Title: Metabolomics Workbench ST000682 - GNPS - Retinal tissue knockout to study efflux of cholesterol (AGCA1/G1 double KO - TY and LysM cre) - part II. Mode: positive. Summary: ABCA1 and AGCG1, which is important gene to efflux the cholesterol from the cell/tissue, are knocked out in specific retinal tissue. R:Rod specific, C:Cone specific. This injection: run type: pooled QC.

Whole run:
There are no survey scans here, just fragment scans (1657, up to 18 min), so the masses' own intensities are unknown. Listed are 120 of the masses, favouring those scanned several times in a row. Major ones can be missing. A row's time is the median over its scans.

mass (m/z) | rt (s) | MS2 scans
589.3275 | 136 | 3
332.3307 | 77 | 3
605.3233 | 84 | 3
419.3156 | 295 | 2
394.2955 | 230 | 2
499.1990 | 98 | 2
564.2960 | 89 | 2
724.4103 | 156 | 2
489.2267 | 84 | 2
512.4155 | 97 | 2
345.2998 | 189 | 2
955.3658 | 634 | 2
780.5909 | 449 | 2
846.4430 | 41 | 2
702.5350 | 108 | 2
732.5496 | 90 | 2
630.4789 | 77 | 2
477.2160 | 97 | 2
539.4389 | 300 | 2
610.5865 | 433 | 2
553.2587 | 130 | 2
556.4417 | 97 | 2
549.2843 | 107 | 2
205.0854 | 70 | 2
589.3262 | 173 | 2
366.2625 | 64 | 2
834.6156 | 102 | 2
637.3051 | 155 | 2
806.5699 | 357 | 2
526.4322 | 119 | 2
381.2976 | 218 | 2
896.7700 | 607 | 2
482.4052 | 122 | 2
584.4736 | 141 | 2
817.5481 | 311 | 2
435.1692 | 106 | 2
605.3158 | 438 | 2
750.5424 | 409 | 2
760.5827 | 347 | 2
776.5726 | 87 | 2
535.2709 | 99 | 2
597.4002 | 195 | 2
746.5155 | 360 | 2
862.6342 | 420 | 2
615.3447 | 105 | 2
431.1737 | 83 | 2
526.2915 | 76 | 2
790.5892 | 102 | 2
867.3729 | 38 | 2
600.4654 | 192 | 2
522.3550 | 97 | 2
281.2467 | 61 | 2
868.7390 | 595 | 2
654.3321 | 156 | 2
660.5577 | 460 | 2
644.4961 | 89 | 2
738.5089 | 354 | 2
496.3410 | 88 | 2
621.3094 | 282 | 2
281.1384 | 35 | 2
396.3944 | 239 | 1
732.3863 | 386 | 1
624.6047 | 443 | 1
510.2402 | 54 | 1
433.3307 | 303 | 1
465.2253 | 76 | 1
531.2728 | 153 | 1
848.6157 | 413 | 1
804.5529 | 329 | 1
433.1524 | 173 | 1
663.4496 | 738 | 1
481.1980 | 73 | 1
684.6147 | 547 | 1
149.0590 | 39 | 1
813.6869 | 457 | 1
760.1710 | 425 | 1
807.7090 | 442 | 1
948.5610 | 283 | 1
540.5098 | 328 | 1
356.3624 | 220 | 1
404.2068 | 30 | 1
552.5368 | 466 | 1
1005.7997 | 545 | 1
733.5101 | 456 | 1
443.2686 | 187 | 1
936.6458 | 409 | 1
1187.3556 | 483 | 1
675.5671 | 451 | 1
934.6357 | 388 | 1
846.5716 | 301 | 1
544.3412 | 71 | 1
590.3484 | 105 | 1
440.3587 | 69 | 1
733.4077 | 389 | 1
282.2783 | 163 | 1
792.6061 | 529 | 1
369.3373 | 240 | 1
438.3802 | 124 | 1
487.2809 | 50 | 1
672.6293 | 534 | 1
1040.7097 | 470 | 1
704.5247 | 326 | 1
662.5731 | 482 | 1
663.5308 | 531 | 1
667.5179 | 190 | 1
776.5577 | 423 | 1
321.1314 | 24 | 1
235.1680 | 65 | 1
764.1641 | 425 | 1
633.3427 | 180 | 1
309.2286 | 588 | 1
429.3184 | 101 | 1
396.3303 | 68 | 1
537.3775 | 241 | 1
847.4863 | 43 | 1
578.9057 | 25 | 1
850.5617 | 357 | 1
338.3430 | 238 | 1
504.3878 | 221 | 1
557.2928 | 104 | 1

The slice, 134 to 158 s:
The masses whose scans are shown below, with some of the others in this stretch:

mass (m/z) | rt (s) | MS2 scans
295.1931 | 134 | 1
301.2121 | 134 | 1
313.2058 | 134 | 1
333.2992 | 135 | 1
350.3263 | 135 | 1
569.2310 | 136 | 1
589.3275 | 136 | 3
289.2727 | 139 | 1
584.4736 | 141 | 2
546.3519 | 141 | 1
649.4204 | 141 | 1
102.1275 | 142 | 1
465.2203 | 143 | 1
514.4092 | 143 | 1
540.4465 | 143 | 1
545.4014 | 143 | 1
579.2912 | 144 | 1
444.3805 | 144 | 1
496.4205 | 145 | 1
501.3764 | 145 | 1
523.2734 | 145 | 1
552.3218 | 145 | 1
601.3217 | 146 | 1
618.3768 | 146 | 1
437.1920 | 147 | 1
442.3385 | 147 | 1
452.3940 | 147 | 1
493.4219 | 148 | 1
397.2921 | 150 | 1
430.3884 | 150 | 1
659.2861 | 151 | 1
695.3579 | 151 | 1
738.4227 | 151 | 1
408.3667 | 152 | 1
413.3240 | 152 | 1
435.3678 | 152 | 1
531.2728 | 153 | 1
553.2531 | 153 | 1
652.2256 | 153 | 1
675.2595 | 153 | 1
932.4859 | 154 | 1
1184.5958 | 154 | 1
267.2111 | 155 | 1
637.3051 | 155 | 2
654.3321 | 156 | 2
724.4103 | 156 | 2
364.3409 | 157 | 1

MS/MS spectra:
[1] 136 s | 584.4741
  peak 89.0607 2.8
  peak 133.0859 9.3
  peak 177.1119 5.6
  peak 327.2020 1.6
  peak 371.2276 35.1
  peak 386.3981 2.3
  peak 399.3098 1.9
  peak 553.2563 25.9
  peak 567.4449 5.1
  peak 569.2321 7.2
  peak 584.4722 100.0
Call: C30H66NO9+; most likely C30H62O9 as [M+NH4]+. No structure assigned. (p = 0.77).
Possible structures for C30H62O9 [M+NH4]+ (probability): CCCCCCCCCCCCCCOCCOCCOCCOCCOCCOCCOCCOCCO 43%; CCCCCCCCCCCCC(C)OCCOCCOCCOCCOCCOCCOCCOCCO (in silico) 5%; other 52%
Peak formulas, by exact mass: 584.4722 = C30H66NO9+ (precursor); 567.4449 = C30H63O9+ (NH3 lost); 386.3981 = C24H52NO2+; 371.2276 = C16H35O9+; 327.2020 = C14H31O8+; 177.1119 = C8H17O4+; 133.0859 = C6H13O3+; 89.0607 = C4H9O2+

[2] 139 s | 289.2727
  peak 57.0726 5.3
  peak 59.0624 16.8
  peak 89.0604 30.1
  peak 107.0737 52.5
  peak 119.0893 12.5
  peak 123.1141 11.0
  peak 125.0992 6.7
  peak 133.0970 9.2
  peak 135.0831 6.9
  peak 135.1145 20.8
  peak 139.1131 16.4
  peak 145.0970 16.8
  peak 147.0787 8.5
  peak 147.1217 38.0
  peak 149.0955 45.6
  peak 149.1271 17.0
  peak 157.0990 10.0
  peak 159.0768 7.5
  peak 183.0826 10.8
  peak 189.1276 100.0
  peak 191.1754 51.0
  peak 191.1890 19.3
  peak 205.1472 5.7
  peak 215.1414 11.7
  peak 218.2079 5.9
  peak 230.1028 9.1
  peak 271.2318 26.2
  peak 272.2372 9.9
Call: Low-mass fragments fit 89.0604 C4H9O2+. Often a marker: 89.0604 (polyethylene glycol unit); isomers are possible. Formula: undetermined. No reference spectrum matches.

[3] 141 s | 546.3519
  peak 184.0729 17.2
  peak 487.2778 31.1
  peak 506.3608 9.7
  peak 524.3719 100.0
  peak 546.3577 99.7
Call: Composition C26H54NNaO7P+; not identified further.

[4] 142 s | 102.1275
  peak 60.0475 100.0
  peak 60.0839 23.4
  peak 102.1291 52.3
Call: Tentative composition C6H16N+. Much of the strong signal is not assigned to this ion.

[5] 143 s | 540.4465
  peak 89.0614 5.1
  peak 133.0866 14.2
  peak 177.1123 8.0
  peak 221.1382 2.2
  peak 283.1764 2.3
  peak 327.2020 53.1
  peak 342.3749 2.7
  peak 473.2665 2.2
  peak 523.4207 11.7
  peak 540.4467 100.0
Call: C28H62NO8+; most likely C28H58O8 as [M+NH4]+. No structure assigned. (p = 0.87).
Possible structures for C28H58O8 [M+NH4]+ (probability): CCCCCCCCCCCCCCOCCOCCOCCOCCOCCOCCOCCO 26%; CCCCCCCCCCCCC(C)OCCOCCOCCOCCOCCOCCOCCO (in silico) 6%; other 68%
Peak formulas, by exact mass: 540.4467 = C28H62NO8+ (precursor); 523.4207 = C28H59O8+ (NH3 lost); 342.3749 = C22H48NO+; 327.2020 = C14H31O8+; 283.1764 = C12H27O7+

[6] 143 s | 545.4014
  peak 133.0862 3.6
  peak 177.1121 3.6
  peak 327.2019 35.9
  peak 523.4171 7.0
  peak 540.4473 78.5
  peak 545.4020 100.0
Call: Comes out with scan 5, and the two masses fit one molecule, C28H58O8, as [M+NH4]+ there and [M+Na]+ here. So this ion is probably C28H58NaO8+.

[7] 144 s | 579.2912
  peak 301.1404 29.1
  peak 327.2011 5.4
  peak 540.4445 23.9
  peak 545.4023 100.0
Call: Tentative composition C32H44NaO8+. Much of the strong signal is not assigned to this ion.

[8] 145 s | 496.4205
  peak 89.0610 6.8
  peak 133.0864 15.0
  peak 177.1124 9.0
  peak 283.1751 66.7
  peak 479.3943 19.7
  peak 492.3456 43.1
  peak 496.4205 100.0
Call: C26H58NO7+; most likely C26H54O7 as [M+NH4]+. No structure assigned. (p = 0.96). Class: Organooxygen compounds.
Peak formulas, by exact mass: 496.4205 = C26H58NO7+ (precursor); 479.3943 = C26H55O7+ (NH3 lost); 283.1751 = C12H27O7+

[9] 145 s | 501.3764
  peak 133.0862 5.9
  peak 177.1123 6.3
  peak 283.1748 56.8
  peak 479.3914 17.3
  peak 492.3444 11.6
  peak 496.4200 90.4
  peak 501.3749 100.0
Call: Comes out with scan 8, and together they fit one molecule, C26H54O7, as [M+NH4]+ there and [M+Na]+ here. The ion is then C26H54NaO7+.

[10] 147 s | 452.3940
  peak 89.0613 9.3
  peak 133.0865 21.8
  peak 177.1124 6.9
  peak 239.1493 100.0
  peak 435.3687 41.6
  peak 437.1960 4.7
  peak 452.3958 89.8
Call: C24H54NO6+; most likely C24H50O6 as [M+NH4]+. No structure assigned. (p = 0.98). Class: Organooxygen compounds.
Possible structures for C24H50O6 [M+NH4]+ (probability): CCCCCCCCCCCCCCOCCOCCOCCOCCOCCO 43%; CCCCCCCCCCCCC(C)OCCOCCOCCOCCOCCO (in silico) 5%; other 52%
Peak formulas, by exact mass: 452.3958 = C24H54NO6+ (precursor); 435.3687 = C24H51O6+ (NH3 lost); 239.1493 = C10H23O6+

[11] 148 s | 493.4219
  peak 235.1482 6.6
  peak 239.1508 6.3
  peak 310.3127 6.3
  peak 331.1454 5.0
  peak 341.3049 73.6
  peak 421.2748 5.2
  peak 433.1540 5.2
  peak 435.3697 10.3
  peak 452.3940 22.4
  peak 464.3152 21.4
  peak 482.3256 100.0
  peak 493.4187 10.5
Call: Composition C26H57N2O6+; not identified further. This ion alone may not settle the call. Much of the strong signal is not assigned to this ion.

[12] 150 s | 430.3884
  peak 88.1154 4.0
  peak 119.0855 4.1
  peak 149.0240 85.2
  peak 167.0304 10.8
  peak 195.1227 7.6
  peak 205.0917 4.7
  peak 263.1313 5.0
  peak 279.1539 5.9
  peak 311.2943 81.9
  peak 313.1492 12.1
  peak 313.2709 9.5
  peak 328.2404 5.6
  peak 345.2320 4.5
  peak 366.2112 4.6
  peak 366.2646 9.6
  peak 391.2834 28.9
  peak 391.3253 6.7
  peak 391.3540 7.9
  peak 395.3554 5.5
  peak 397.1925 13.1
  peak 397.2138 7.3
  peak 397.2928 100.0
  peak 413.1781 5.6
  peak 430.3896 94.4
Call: Tentative composition C25H52NO4+. A better scan would help confirm this.

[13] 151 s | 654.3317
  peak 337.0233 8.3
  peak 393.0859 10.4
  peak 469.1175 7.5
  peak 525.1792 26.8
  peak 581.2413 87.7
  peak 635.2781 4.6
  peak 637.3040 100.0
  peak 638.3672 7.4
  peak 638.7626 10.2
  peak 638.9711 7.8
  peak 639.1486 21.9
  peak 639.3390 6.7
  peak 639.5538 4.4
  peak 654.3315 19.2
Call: Tentatively CC(C)(C)c1ccc(OP2(=O)OCC3(CO2)COP(=O)(Oc2ccc(C(C)(C)C)cc2C(C)(C)C)OC3)c(C(C)(C)C)c1 (C33H50O8P2, [M+NH4]+). (p = 0.62).
Possible structures for C33H50O8P2 [M+NH4]+ (probability): CC(C)(C)c1ccc(OP2(=O)OCC3(CO2)COP(=O)(Oc2ccc(C(C)(C)C)cc2C(C)(C)C)OC3)c(C(C)(C)C)c1 62%; other 38%
Peak formulas, by exact mass: 654.3315 = C33H54NO8P2+ (precursor); 637.3040 = C33H51O8P2+ (NH3 lost); 581.2413 = C29H43O8P2+ (C4H11N lost); 525.1792 = C25H35O8P2+; 469.1175 = C21H27O8P2+; 393.0859 = C15H23O8P2+; 337.0233 = C11H15O8P2+

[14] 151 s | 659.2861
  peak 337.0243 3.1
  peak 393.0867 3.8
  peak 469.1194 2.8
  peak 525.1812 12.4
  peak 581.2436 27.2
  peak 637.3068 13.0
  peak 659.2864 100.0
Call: Appears at about the same time as scan 13, and together they fit one molecule, C33H50O8P2, as [M+NH4]+ there and [M+Na]+ here. The ion is then C33H50NaO8P2+.
Possible structures for C33H50O8P2 [M+Na]+ (probability): CC(C)(C)c1ccc(OP2(=O)OCC3(CO2)COP(=O)(Oc2ccc(C(C)(C)C)cc2C(C)(C)C)OC3)c(C(C)(C)C)c1 48%; other 52%
Peak formulas, by exact mass: 659.2864 = C33H50NaO8P2+ (precursor); 469.1194 = C21H27O8P2+

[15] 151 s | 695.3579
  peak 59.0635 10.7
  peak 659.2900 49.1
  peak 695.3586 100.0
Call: Tentative composition C35H57N2O8P2+. This ion alone may not settle the call.

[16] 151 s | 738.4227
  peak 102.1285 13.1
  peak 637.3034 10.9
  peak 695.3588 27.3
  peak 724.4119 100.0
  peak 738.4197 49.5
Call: Low-mass fragments fit 102.1285 C6H16N+. Ranked ion formulas (unconfirmed): C42H60NO10+, score 0.11. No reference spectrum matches.

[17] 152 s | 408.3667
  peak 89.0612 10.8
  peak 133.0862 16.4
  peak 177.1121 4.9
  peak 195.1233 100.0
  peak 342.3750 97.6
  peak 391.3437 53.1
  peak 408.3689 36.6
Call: C22H50NO5+; most likely C22H46O5 as [M+NH4]+. No structure assigned. (p = 0.93). Class: Organooxygen compounds.
Possible structures for C22H46O5 [M+NH4]+ (probability): 2-[2-[2-(2-tetradecoxyethoxy)ethoxy]ethoxy]ethanol, CCCCCCCCCCCCCCOCCOCCOCCOCCO 50%; other 50%
Peak formulas, by exact mass: 408.3689 = C22H50NO5+ (precursor); 391.3437 = C22H47O5+ (NH3 lost); 195.1233 = C8H19O5+

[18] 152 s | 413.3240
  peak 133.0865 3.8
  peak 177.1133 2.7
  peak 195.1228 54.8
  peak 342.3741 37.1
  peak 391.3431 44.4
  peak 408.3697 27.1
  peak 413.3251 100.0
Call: Comes out with scan 17, and together they fit one molecule, C22H46O5, as [M+NH4]+ there and [M+Na]+ here. That would make the ion C22H46NaO5+.

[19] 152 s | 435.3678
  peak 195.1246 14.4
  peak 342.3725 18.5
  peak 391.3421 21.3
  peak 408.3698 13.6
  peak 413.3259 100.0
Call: Comes out with scan 10, and the two masses fit one molecule, C24H50O6, as [M+NH4]+ there and [M+H]+ here. So this ion is probably C24H51O6+.

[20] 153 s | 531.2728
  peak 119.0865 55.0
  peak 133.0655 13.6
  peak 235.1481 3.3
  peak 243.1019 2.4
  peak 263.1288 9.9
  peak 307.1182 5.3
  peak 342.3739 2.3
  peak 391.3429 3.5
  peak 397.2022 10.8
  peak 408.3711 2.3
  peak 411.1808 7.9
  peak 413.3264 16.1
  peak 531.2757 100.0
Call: Low-mass fragments fit 119.0865 C9H11+. Ranked ion formulas (unconfirmed): C33H39O6+, score 0.14. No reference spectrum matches.

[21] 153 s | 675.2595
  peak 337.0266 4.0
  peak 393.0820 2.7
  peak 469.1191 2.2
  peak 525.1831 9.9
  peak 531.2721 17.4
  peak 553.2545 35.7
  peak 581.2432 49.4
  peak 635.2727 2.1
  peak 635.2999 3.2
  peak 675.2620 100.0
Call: Appears at about the same time as scan 13, and the two masses fit one molecule, C33H50O8P2, as [M+NH4]+ there and [M+K]+ here. The ion is then C33H50KO8P2+.

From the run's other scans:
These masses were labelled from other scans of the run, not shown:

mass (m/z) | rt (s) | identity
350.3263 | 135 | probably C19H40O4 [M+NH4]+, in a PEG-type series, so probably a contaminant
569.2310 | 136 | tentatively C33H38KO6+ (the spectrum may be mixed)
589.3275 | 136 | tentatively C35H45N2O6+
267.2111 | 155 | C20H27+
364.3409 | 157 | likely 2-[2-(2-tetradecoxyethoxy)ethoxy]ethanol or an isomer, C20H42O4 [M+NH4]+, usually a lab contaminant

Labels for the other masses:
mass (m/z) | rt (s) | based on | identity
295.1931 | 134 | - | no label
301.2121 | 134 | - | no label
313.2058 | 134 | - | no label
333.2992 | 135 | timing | probably [M+H]+ of the molecule that gives 350.3263 (C19H40O4), in a PEG-type series, so probably a contaminant
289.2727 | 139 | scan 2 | no label
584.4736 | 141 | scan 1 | probably C30H62O9 [M+NH4]+, in a PEG-type series, so probably a contaminant
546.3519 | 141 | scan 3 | probably C26H54NNaO7P+
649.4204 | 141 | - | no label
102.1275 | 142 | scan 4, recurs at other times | tentatively C6H16N+ (the spectrum may be mixed) (perhaps background, or a peak's tail)
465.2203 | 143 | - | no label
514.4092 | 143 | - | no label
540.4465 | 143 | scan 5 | probably C28H58O8 [M+NH4]+, in a PEG-type series, so probably a contaminant
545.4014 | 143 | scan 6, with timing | probably [M+Na]+ of the molecule that gives 540.4465 (C28H58O8), in a PEG-type series, so probably a contaminant
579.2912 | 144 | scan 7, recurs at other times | tentatively C32H44NaO8+ (the spectrum may be mixed) (perhaps background, or a peak's tail)
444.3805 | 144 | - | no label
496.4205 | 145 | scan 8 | probably C26H54O7 [M+NH4]+, in a PEG-type series, so probably a contaminant
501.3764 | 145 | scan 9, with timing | probably [M+Na]+ of the molecule that gives 496.4205 (C26H54O7), in a PEG-type series, so probably a contaminant
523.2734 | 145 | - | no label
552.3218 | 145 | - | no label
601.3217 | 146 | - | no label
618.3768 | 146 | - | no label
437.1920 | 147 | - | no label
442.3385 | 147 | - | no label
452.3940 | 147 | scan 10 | probably C24H50O6 [M+NH4]+, in a PEG-type series, so probably a contaminant
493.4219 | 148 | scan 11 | probably C26H57N2O6+ (the spectrum may be mixed)
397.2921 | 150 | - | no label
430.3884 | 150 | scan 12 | tentatively C25H52NO4+
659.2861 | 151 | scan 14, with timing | probably [M+Na]+ of the molecule that gives 654.3321 (C33H50O8P2), usually a lab contaminant
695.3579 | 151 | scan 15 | tentatively C35H57N2O8P2+
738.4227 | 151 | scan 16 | no label
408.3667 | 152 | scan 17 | probably C22H46O5 [M+NH4]+, in a PEG-type series, so probably a contaminant
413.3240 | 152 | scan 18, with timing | probably [M+Na]+ of the molecule that gives 408.3667 (C22H46O5), in a PEG-type series, so probably a contaminant
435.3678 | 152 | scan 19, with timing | probably [M+H]+ of the molecule that gives 452.3940 (C24H50O6), in a PEG-type series, so probably a contaminant
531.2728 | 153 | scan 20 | no label
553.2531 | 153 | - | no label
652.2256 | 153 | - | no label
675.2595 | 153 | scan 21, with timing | probably [M+K]+ of the molecule that gives 654.3321 (C33H50O8P2), usually a lab contaminant
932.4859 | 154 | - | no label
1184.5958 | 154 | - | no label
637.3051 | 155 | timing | probably [M+H]+ of the molecule that gives 654.3321 (C33H50O8P2), usually a lab contaminant
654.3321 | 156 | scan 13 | tentatively CC(C)(C)c1ccc(OP2(=O)OCC3(CO2)COP(=O)(Oc2ccc(C(C)(C)C)cc2C(C)(C)C)OC3)c(C(C)(C)C)c1, C33H50O8P2 [M+NH4]+, usually a lab contaminant
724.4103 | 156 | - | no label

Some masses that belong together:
- At 135 s, 2 masses probably come from one molecule, C19H40O4, in a PEG-type series, so probably a contaminant: 350.3263 [M+NH4]+ and 333.2992 [M+H]+.
- At 143 s, 2 masses probably come from one molecule, C28H58O8, in a PEG-type series, so probably a contaminant: 540.4465 [M+NH4]+ and 545.4014 [M+Na]+.
- At 145 s, 2 masses probably come from one molecule, C26H54O7, in a PEG-type series, so probably a contaminant: 496.4205 [M+NH4]+ and 501.3764 [M+Na]+.
- At 147 s, 2 masses probably come from one molecule, C24H50O6, in a PEG-type series, so probably a contaminant: 452.3940 [M+NH4]+ and 435.3678 [M+H]+.
- At 152 s, 2 masses probably come from one molecule, C22H46O5, in a PEG-type series, so probably a contaminant: 408.3667 [M+NH4]+ and 413.3240 [M+Na]+.
- At 156 s, 4 masses probably come from one molecule, tentatively CC(C)(C)c1ccc(OP2(=O)OCC3(CO2)COP(=O)(Oc2ccc(C(C)(C)C)cc2C(C)(C)C)OC3)c(C(C)(C)C)c1 (C33H50O8P2), usually a lab contaminant: 654.3321 [M+NH4]+, 637.3051 [M+H]+, 659.2861 [M+Na]+ and 675.2595 [M+K]+.